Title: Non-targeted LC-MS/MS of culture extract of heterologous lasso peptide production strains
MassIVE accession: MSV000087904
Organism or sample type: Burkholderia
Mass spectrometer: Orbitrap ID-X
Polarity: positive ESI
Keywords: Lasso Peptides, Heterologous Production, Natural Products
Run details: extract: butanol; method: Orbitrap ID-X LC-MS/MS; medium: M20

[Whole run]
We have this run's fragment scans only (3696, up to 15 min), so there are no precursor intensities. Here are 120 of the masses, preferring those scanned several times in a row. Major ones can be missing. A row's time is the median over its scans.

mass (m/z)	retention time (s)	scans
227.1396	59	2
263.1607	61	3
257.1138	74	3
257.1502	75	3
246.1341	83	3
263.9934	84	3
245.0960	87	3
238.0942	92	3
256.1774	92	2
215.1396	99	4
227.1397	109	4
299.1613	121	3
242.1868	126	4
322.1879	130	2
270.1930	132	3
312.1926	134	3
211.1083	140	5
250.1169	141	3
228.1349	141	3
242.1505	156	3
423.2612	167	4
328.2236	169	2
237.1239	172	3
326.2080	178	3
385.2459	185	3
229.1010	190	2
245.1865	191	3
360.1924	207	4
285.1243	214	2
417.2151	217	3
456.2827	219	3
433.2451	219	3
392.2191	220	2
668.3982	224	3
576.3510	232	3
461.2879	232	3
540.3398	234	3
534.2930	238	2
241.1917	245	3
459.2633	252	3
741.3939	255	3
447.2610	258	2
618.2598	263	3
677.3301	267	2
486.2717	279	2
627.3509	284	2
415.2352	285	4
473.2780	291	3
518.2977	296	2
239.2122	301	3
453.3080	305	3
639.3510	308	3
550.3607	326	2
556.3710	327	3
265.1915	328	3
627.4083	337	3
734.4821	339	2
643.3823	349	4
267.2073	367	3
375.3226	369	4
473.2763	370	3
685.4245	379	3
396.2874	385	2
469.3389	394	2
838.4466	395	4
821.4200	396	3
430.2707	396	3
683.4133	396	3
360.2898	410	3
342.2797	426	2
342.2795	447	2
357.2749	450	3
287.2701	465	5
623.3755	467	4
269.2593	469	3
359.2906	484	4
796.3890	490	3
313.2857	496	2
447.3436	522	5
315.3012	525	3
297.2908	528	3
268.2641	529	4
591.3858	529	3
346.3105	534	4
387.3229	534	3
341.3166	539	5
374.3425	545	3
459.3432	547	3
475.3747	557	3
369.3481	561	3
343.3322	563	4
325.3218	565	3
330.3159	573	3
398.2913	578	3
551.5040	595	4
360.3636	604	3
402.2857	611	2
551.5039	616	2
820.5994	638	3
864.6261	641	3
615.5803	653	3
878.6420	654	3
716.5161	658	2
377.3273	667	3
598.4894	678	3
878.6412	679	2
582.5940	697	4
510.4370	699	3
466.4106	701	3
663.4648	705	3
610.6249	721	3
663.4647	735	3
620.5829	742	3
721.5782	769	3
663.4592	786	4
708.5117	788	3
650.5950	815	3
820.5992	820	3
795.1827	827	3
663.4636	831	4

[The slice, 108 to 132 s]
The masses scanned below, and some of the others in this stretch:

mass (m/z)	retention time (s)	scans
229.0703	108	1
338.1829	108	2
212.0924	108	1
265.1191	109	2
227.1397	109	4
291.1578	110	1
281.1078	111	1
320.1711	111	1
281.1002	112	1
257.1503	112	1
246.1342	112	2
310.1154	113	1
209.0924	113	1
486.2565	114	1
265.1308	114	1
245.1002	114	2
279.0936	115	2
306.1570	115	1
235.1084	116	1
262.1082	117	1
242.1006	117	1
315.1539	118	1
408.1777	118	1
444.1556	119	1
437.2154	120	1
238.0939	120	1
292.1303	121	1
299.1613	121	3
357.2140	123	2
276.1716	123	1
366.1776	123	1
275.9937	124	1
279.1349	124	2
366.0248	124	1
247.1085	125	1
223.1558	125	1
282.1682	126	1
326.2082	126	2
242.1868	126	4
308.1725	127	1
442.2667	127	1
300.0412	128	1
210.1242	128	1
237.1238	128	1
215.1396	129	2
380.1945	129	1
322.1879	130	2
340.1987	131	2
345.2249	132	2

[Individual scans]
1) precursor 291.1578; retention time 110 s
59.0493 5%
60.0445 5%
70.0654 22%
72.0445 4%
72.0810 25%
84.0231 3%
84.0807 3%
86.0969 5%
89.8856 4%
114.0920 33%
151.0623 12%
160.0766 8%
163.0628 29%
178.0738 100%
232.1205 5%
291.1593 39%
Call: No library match. Formula: undetermined. Low-mass fragments fit 114.0920 C6H12NO+, 72.0810 C4H10N+, 70.0654 C4H8N+, 59.0493 C3H7O+. Possible markers: 70.0654 (proline immonium).

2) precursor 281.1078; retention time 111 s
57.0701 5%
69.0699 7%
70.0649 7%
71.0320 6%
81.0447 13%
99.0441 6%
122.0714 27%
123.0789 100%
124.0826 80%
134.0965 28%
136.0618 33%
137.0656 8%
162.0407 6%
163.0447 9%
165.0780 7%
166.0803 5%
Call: Likely formula C12H16N4O2S ([M+H]+, ion C12H17N4O2S+). Confidence 0.72. Class: Diazines. A better scan would help confirm this.
Peak formulas, by exact mass:
  57.0701: C4H9+
  69.0699: C5H9+
  70.0649: C4H8N+
  81.0447: C4H5N2+
  99.0441: C5H7O2+ (loss of C7H10N4S)
  122.0714: C6H8N3+ (loss of C6H9NO2S)
  123.0789: C6H9N3+•
  134.0965: C9H12N+ (loss of C3H5N3O2S)
  165.0780: C7H9N4O+ (loss of C5H8OS)
Possible structures for C12H16N4O2S [M+H]+ (probability):
  Cc1ncc(Cn2c(C)c(CCO)sc2=O)c(N)n1: 0.26
  something else: 0.74

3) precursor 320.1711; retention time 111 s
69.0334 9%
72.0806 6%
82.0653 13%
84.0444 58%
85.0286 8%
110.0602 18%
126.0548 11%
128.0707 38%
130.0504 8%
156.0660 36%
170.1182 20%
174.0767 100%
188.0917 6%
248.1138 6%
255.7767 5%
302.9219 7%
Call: Ion formula probably C14H26NO7+. Confidence 0.81. Class: Carboxylic acids and derivatives.
Peak formulas, by exact mass:
  69.0334: C4H5O+
  72.0806: C4H10N+
  82.0653: C5H8N+
  84.0444: C4H6NO+
  85.0286: C4H5O2+
  110.0602: C6H8NO+
  126.0548: C6H8NO2+ (loss of C8H18O5)
  128.0707: C6H10NO2+ (loss of C8H16O5)
  130.0504: C5H8NO3+ (loss of C9H18O4)
  156.0660: C7H10NO3+ (loss of C7H16O4)
  170.1182: C9H16NO2+ (loss of C5H10O5)
  174.0767: C7H12NO4+ (loss of C7H14O3)
  188.0917: C8H14NO4+ (loss of C6H12O3)
  248.1138: C10H18NO6+ (loss of C4H8O)

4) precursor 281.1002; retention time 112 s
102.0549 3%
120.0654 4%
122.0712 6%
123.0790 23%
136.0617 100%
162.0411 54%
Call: Tentatively 3-hydroxy-2-(7H-purin-6-ylcarbamoylamino)butanoic acid, CC(O)C(NC(=O)Nc1ncnc2nc[nH]c12)C(=O)O (C10H12N6O4, [M+H]+). Confidence 0.65.
Peak formulas, by exact mass:
  120.0654: C4H10NO3+ (loss of C6H3N5O)
  122.0712: C6H8N3+ (loss of C4H5N3O4)
  123.0790: C6H9N3+•
  136.0617: C5H6N5+ (loss of C5H7NO4)
  162.0411: C6H4N5O+ (loss of C4H9NO3)
Possible structures for C10H12N6O4 [M+H]+ (probability):
  3-hydroxy-2-(7H-purin-6-ylcarbamoylamino)butanoic acid, CC(O)C(NC(=O)Nc1ncnc2nc[nH]c12)C(=O)O: 0.65
  something else: 0.35

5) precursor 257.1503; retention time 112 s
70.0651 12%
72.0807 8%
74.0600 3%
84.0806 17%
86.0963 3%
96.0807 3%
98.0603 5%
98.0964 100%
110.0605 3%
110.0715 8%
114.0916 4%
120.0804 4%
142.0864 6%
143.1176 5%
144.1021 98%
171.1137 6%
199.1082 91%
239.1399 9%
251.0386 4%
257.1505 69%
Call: Ion formula C12H21N2O4+; adduct and structure open. Confidence 0.98. Class: Carboxylic acids and derivatives.
Peak formulas, by exact mass:
  70.0651: C4H8N+ (loss of C8H13NO4)
  72.0807: C4H10N+ (loss of C8H11NO4)
  84.0806: C5H10N+ (loss of C7H11NO4)
  98.0603: C5H8NO+ (loss of C7H13NO3)
  98.0964: C6H12N+ (loss of C6H9NO4)
  114.0916: C6H12NO+ (loss of C6H9NO3)
  120.0804: C8H10N+ (loss of C4H11NO4)
  142.0864: C7H12NO2+ (loss of C5H9NO2)
  143.1176: C7H15N2O+ (loss of C5H6O3)
  144.1021: C7H14NO2+ (loss of C5H7NO2)
  171.1137: C8H15N2O2+ (loss of C4H6O2)
  199.1082: C9H15N2O3+ (loss of C3H6O)
  239.1399: C12H19N2O3+ (loss of H2O)
  257.1505: C12H21N2O4+ (precursor)

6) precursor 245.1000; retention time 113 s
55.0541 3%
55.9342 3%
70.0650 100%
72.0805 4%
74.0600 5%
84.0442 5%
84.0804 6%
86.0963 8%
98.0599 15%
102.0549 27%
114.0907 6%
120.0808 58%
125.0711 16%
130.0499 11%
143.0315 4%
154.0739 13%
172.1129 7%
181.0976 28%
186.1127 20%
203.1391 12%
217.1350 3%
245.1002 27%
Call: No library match. Formula: undetermined. Low-mass fragments fit 172.1129 C12H14N+, 125.0711 C6H9N2O+, 120.0808 C8H10N+, 102.0549 C4H8NO2+, 98.0599 C5H8NO+, 86.0963 C5H12N+, 84.0804 C5H10N+, 70.0650 C4H8N+. Possible markers: 120.0808 (phenylalanine immonium), 70.0650 (proline immonium).

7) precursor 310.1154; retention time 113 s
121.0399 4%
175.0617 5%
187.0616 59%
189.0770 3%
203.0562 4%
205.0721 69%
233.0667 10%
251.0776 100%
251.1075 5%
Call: Likely formula C12H15N5O5 ([M+H]+, ion C12H16N5O5+). Confidence 0.81.
Peak formulas, by exact mass:
  121.0399: C6H5N2O+ (loss of C6H11N3O4)
  175.0617: C8H7N4O+ (loss of C4H9NO4)
  187.0616: C9H7N4O+ (loss of C3H9NO4)
  203.0562: C9H7N4O2+ (loss of C3H9NO3)
  205.0721: C9H9N4O2+ (loss of C3H7NO3)
  233.0667: C10H9N4O3+ (loss of C2H7NO2)
  251.0776: C10H11N4O4+ (loss of C2H5NO)

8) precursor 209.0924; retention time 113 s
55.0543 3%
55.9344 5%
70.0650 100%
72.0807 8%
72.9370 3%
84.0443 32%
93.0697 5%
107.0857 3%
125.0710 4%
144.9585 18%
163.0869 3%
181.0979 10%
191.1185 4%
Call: Ion formula C10H13N2O3+; adduct and structure open. Confidence 0.98.
Peak formulas, by exact mass:
  70.0650: C4H8N+ (loss of C6H5NO3)
  72.0807: C4H10N+ (loss of C6H3NO3)
  84.0443: C4H6NO+ (loss of C6H7NO2)
  93.0697: C7H9+ (loss of C3H4N2O3)
  181.0979: C9H13N2O2+ (loss of CO)
Possible structures (probability):
  1,7-diazatricyclo[7.3.0.03,7]dodecane-2,6,8-trione, O=C1C2CCC(=O)N2C(=O)C2CCCN12 as [M+H]+: 0.24
  Cyclo(Pro-Glu), O=C(O)CCC1NC(=O)C2CCCN2C1=O as [M+H-H2O]+: 0.06
  PyroGlu-Pro, O=C1CCC(C(=O)N2CCCC2C(=O)O)N1 as [M+H-H2O]+: 0.03
  something else: 0.67

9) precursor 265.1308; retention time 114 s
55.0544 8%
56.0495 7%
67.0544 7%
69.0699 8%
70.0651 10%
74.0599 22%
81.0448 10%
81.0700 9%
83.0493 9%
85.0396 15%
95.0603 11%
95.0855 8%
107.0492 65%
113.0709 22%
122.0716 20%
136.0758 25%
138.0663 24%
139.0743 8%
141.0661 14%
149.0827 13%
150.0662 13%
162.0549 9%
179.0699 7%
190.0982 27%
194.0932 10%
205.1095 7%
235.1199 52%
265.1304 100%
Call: Ion formula probably C12H17N4O3+. A better scan would help confirm this. Confidence 0.66.
Peak formulas, by exact mass:
  55.0544: C4H7+
  56.0495: C3H6N+
  67.0544: C5H7+ (loss of C7H10N4O3)
  69.0699: C5H9+ (loss of C7H8N4O3)
  70.0651: C4H8N+ (loss of C8H9N3O3)
  74.0599: C3H8NO+ (loss of C9H9N3O2)
  81.0448: C4H5N2+ (loss of C8H12N2O3)
  81.0700: C6H9+ (loss of C6H8N4O3)
  83.0493: C5H7O+ (loss of C7H10N4O2)
  85.0396: C3H5N2O+ (loss of C9H12N2O2)
  95.0603: C5H7N2+ (loss of C7H10N2O3)
  95.0855: C7H11+ (loss of C5H6N4O3)
  107.0492: C7H7O+ (loss of C5H10N4O2)
  113.0709: C5H9N2O+ (loss of C7H8N2O2)
  122.0716: C6H8N3+ (loss of C6H9NO3)
  136.0758: C8H10NO+ (loss of C4H7N3O2)
  138.0663: C6H8N3O+ (loss of C6H9NO2)
  139.0743: C6H9N3O+•
  141.0661: C6H9N2O2+ (loss of C6H8N2O)
  149.0827: C7H9N4+ (loss of C5H8O3)
  150.0662: C7H8N3O+ (loss of C5H9NO2)
  162.0549: C9H8NO2+ (loss of C3H9N3O)
  179.0699: C10H11O3+ (loss of C2H6N4)
  190.0982: C10H12N3O+ (loss of C2H5NO2)
  194.0932: C9H12N3O2+ (loss of C3H5NO)
  235.1199: C11H15N4O2+ (loss of CH2O)
  265.1304: C12H17N4O3+ (precursor)

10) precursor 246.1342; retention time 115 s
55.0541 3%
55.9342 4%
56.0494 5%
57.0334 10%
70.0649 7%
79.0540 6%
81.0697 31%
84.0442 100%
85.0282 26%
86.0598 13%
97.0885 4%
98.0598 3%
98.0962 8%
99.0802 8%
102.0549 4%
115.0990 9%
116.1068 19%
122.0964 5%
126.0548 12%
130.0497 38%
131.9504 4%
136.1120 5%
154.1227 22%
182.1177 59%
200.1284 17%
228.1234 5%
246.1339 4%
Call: Likely formula C11H19NO5 ([M+H]+, ion C11H20NO5+). Confidence 0.99.
Peak formulas, by exact mass:
  56.0494: C3H6N+ (loss of C8H14O5)
  57.0334: C3H5O+ (loss of C8H15NO4)
  70.0649: C4H8N+ (loss of C7H12O5)
  79.0540: C6H7+ (loss of C5H13NO5)
  81.0697: C6H9+ (loss of C5H11NO5)
  84.0442: C4H6NO+ (loss of C7H14O4)
  85.0282: C4H5O2+ (loss of C7H15NO3)
  86.0598: C4H8NO+ (loss of C7H12O4)
  98.0962: C6H12N+ (loss of C5H8O5)
  99.0802: C6H11O+ (loss of C5H9NO4)
  116.1068: C6H14NO+ (loss of C5H6O4)
  122.0964: C8H12N+ (loss of C3H8O5)
  126.0548: C6H8NO2+ (loss of C5H12O3)
  130.0497: C5H8NO3+ (loss of C6H12O2)
  136.1120: C9H14N+ (loss of C2H6O5)
  154.1227: C9H16NO+ (loss of C2H4O4)
  182.1177: C10H16NO2+ (loss of CH2O2 + H2O)
  200.1284: C10H18NO3+ (loss of CH2O2)
  228.1234: C11H18NO4+ (loss of H2O)
  246.1339: C11H20NO5+ (precursor)

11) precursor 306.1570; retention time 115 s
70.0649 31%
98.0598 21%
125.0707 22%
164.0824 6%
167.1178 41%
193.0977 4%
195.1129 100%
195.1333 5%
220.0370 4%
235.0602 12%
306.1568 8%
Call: Ion formula probably C14H20N5O3+. Confidence 0.74.
Peak formulas, by exact mass:
  70.0649: C4H8N+
  98.0598: C5H8NO+
  125.0707: C6H9N2O+ (loss of C8H11N3O2)
  164.0824: C8H10N3O+ (loss of C6H10N2O2)
  167.1178: C9H15N2O+ (loss of C5H5N3O2)
  195.1129: C10H15N2O2+ (loss of C4H5N3O)
  306.1568: C14H20N5O3+ (precursor)

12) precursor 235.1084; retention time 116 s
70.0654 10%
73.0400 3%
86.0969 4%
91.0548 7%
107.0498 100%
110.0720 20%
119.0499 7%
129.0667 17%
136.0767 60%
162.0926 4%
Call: [M+H]+ of C12H14N2O3; a weak lead is cyclo(L-Tyr-Ala), CC1NC(=O)C(Cc2ccc(O)cc2)NC1=O or something close to it. Confidence 0.67. Class: Carboxylic acids and derivatives.
Peak formulas, by exact mass:
  70.0654: C4H8N+ (loss of C8H7NO3)
  91.0548: C7H7+ (loss of C5H8N2O3)
  107.0498: C7H7O+ (loss of C5H8N2O2)
  119.0499: C8H7O+ (loss of C4H8N2O2)
  129.0667: C5H9N2O2+ (loss of C7H6O)
  136.0767: C8H10NO+ (loss of C4H5NO2)

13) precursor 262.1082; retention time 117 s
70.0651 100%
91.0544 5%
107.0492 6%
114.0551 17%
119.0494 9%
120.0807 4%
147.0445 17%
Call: Ion formula C14H16NO4+; adduct and structure open. Confidence 1.00.
Peak formulas, by exact mass:
  70.0651: C4H8N+ (loss of C10H8O4)
  91.0544: C7H7+ (loss of C7H9NO4)
  107.0492: C7H7O+ (loss of C7H9NO3)
  114.0551: C5H8NO2+ (loss of C9H8O2)
  119.0494: C8H7O+ (loss of C6H9NO3)
  147.0445: C9H7O2+ (loss of C5H9NO2)

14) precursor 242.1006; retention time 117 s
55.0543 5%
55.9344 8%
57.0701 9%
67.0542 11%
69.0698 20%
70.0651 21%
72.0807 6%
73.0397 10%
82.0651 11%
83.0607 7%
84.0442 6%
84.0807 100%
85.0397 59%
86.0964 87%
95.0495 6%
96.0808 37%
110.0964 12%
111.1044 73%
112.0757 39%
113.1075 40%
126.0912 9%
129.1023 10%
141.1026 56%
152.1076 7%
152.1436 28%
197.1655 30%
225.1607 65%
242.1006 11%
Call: Likely formula C9H17NO5 ([M+Na]+, ion C9H17NNaO5+). Confidence 0.88.
Peak formulas, by exact mass:
  55.0543: C4H7+ (loss of C5H10NNaO5)
  57.0701: C4H9+ (loss of C5H8NNaO5)
  67.0542: C5H7+ (loss of C4H10NNaO5)
  69.0698: C5H9+ (loss of C4H8NNaO5)
  70.0651: C4H8N+ (loss of C5H9NaO5)
  72.0807: C4H10N+ (loss of C5H7NaO5)
  82.0651: C5H8N+ (loss of C4H9NaO5)
  84.0442: C4H6NO+ (loss of C5H11NaO4)
  84.0807: C5H10N+ (loss of C4H7NaO5)
  86.0964: C5H12N+ (loss of C4H5NaO5)
  95.0495: C6H7O+
  96.0808: C6H10N+ (loss of C3H7NaO5)
  110.0964: C7H12N+ (loss of C2H5NaO5)
  112.0757: C6H10NO+ (loss of C3H7NaO4)
  126.0912: C7H12NO+ (loss of C2H5NaO4)
  242.1006: C9H17NNaO5+ (precursor)

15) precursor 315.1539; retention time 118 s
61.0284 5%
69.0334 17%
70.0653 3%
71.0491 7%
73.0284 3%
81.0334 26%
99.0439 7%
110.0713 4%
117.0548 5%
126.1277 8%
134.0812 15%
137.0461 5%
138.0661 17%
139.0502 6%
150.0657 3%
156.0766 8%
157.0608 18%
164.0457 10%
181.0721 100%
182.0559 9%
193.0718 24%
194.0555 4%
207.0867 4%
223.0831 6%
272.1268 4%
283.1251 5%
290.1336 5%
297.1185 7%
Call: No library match. Formula: undetermined. Low-mass fragments fit 157.0608 C6H9N2O3+, 156.0766 C6H10N3O2+, 139.0502 C6H7N2O2+, 138.0661 C6H8N3O+, 134.0812 C5H12NO3+, 126.1277 C8H16N+, 99.0439 C5H7O2+, 81.0334 C5H5O+, 71.0491 C4H7O+, 69.0334 C4H5O+.

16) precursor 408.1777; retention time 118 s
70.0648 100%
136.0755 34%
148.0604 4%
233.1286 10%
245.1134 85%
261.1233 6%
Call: [M+H]+ of C19H25N3O7; probably Tyr-Pro-Glu, NC(Cc1ccc(O)cc1)C(=O)N1CCCC1C(=O)NC(CCC(=O)O)C(=O)O or a near isomer. Confidence 0.77. Class: Polypeptides.
Peak formulas, by exact mass:
  70.0648: C4H8N+
  136.0755: C8H10NO+
  148.0604: C5H10NO4+
  233.1286: C13H17N2O2+ (loss of C6H9NO5)
  245.1134: C10H17N2O5+ (loss of C9H9NO2)
  261.1233: C14H17N2O3+ (loss of C5H9NO4)

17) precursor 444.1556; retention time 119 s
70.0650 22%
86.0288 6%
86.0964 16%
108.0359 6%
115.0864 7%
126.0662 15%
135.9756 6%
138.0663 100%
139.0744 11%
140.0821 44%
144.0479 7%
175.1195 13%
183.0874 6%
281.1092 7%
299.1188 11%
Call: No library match. Candidate ion formulas, none certain: C17H26N5O7S+, score 0.09. Low-mass fragments fit 138.0663 C6H8N3O+, 126.0662 C5H8N3O+, 115.0864 C5H11N2O+, 86.0964 C5H12N+, 70.0650 C4H8N+. Possible markers: 86.0964 (leucine or isoleucine immonium), 70.0650 (proline immonium).

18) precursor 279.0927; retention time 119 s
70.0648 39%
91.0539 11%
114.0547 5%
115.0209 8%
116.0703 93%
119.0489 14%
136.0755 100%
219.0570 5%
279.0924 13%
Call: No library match. Candidate ion formulas, none certain: C12H15N4O2S+, score 0.18. Low-mass fragments fit 70.0648 C4H8N+. Possible markers: 70.0648 (proline immonium).

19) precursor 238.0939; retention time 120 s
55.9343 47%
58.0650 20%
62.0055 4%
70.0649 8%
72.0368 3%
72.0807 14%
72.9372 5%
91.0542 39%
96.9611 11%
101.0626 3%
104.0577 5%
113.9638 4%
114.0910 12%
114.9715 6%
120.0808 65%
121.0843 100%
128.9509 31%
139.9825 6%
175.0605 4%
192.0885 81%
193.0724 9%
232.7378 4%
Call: Likely formula C9H11N5O3 ([M+H]+, ion C9H12N5O3+). A better scan would help confirm this. Confidence 0.75.
Peak formulas, by exact mass:
  58.0650: C3H8N+ (loss of C6H4N4O3)
  70.0649: C4H8N+ (loss of C5H4N4O3)
  114.0910: C6H12NO+ (loss of C3N4O2)
  175.0605: C8H7N4O+ (loss of CH5NO2)
  192.0885: C8H10N5O+ (loss of CH2O2)
  193.0724: C8H9N4O2+ (loss of CH3NO)

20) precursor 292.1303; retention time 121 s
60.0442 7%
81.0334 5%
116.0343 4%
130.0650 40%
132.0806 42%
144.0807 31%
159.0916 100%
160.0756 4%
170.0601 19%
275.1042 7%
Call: [M+H]+ of C14H17N3O4; probably Trp-Ser, NC(Cc1c[nH]c2ccccc12)C(=O)NC(CO)C(=O)O or a near isomer. Confidence 0.74. Class: Carboxylic acids and derivatives.
Peak formulas, by exact mass:
  60.0442: C2H6NO+
  81.0334: C5H5O+
  116.0343: C4H6NO3+ (loss of C10H12N2O)
  130.0650: C9H8N+ (loss of C5H10N2O4)
  132.0806: C9H10N+ (loss of C5H8N2O4)
  144.0807: C10H10N+ (loss of C4H8N2O4)
  159.0916: C10H11N2+ (loss of C4H7NO4)
  160.0756: C10H10NO+ (loss of C4H8N2O3)
  170.0601: C11H8NO+ (loss of C3H10N2O3)

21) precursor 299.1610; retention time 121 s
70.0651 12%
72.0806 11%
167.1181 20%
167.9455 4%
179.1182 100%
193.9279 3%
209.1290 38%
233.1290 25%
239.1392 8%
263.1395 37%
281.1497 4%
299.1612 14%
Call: Likely formula C14H22N2O5 ([M+H]+, ion C14H23N2O5+). Confidence 0.75.
Peak formulas, by exact mass:
  70.0651: C4H8N+
  72.0806: C4H10N+
  167.1181: C9H15N2O+ (loss of C5H8O4)
  179.1182: C10H15N2O+ (loss of C4H8O4)
  209.1290: C11H17N2O2+ (loss of C3H6O3)
  233.1290: C13H17N2O2+
  239.1392: C12H19N2O3+ (loss of C2H4O2)
  263.1395: C14H19N2O3+ (loss of 2 H2O)
  281.1497: C14H21N2O4+ (loss of H2O)
  299.1612: C14H23N2O5+ (precursor)

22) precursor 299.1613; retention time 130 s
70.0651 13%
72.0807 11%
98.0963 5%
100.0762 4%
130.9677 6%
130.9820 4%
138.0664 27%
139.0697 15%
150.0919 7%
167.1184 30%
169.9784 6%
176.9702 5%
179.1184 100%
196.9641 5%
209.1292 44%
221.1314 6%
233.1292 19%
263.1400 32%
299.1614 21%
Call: Likely formula C14H22N2O5 ([M+H]+, ion C14H23N2O5+). Confidence 0.72.
Peak formulas, by exact mass:
  70.0651: C4H8N+
  72.0807: C4H10N+
  98.0963: C6H12N+
  100.0762: C5H10NO+ (loss of C9H13NO4)
  150.0919: C9H12NO+ (loss of C5H11NO4)
  167.1184: C9H15N2O+ (loss of C5H8O4)
  179.1184: C10H15N2O+ (loss of C4H8O4)
  209.1292: C11H17N2O2+ (loss of C3H6O3)
  233.1292: C13H17N2O2+
  263.1400: C14H19N2O3+ (loss of 2 H2O)
  299.1614: C14H23N2O5+ (precursor)

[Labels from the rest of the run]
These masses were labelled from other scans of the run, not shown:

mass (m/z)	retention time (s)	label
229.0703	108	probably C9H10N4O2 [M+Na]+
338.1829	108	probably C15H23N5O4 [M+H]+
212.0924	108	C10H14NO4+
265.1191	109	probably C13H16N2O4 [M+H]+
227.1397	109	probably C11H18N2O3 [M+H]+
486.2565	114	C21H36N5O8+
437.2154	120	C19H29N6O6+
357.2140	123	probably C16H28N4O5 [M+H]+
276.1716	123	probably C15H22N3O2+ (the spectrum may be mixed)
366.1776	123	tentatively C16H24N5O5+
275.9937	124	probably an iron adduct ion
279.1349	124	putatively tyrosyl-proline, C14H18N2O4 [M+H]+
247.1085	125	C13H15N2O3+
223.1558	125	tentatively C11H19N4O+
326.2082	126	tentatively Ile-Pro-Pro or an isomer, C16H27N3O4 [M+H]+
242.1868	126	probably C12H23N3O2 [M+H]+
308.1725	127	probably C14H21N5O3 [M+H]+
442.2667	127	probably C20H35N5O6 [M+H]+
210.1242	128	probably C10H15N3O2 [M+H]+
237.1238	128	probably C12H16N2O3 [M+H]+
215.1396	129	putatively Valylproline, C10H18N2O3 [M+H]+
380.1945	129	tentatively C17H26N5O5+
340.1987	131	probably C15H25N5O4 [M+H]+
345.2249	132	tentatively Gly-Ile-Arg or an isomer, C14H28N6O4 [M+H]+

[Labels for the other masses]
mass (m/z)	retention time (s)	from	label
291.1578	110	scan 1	not assigned
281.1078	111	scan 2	probably C12H16N4O2S [M+H]+
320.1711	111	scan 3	tentatively C14H26NO7+
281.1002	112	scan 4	tentatively 3-hydroxy-2-(7H-purin-6-ylcarbamoylamino)butanoic acid, C10H12N6O4 [M+H]+
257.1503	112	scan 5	C12H21N2O4+
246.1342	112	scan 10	probably C11H19NO5 [M+H]+
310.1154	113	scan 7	probably C12H15N5O5 [M+H]+
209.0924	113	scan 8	C10H13N2O3+
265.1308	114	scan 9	tentatively C12H17N4O3+
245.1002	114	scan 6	not assigned
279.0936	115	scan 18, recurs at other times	not assigned (perhaps background, or a peak's tail)
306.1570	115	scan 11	tentatively C14H20N5O3+
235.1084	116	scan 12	tentatively cyclo(L-Tyr-Ala) or an isomer, C12H14N2O3 [M+H]+
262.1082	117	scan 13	C14H16NO4+
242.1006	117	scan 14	probably C9H17NO5 [M+Na]+
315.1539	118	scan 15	not assigned
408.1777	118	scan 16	likely Tyr-Pro-Glu or an isomer, C19H25N3O7 [M+H]+
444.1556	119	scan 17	not assigned
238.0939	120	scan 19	probably C9H11N5O3 [M+H]+
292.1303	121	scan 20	likely Trp-Ser or an isomer, C14H17N3O4 [M+H]+
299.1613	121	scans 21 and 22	probably C14H22N2O5 [M+H]+
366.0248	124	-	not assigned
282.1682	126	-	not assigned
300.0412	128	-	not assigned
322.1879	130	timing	probably [M+H-H2O]+ of the molecule that gives 340.1987 (C15H25N5O4)

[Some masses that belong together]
- At 131 s, 2 masses probably come from one molecule, C15H25N5O4: 340.1987 [M+H]+ and 322.1879 [M+H-H2O]+.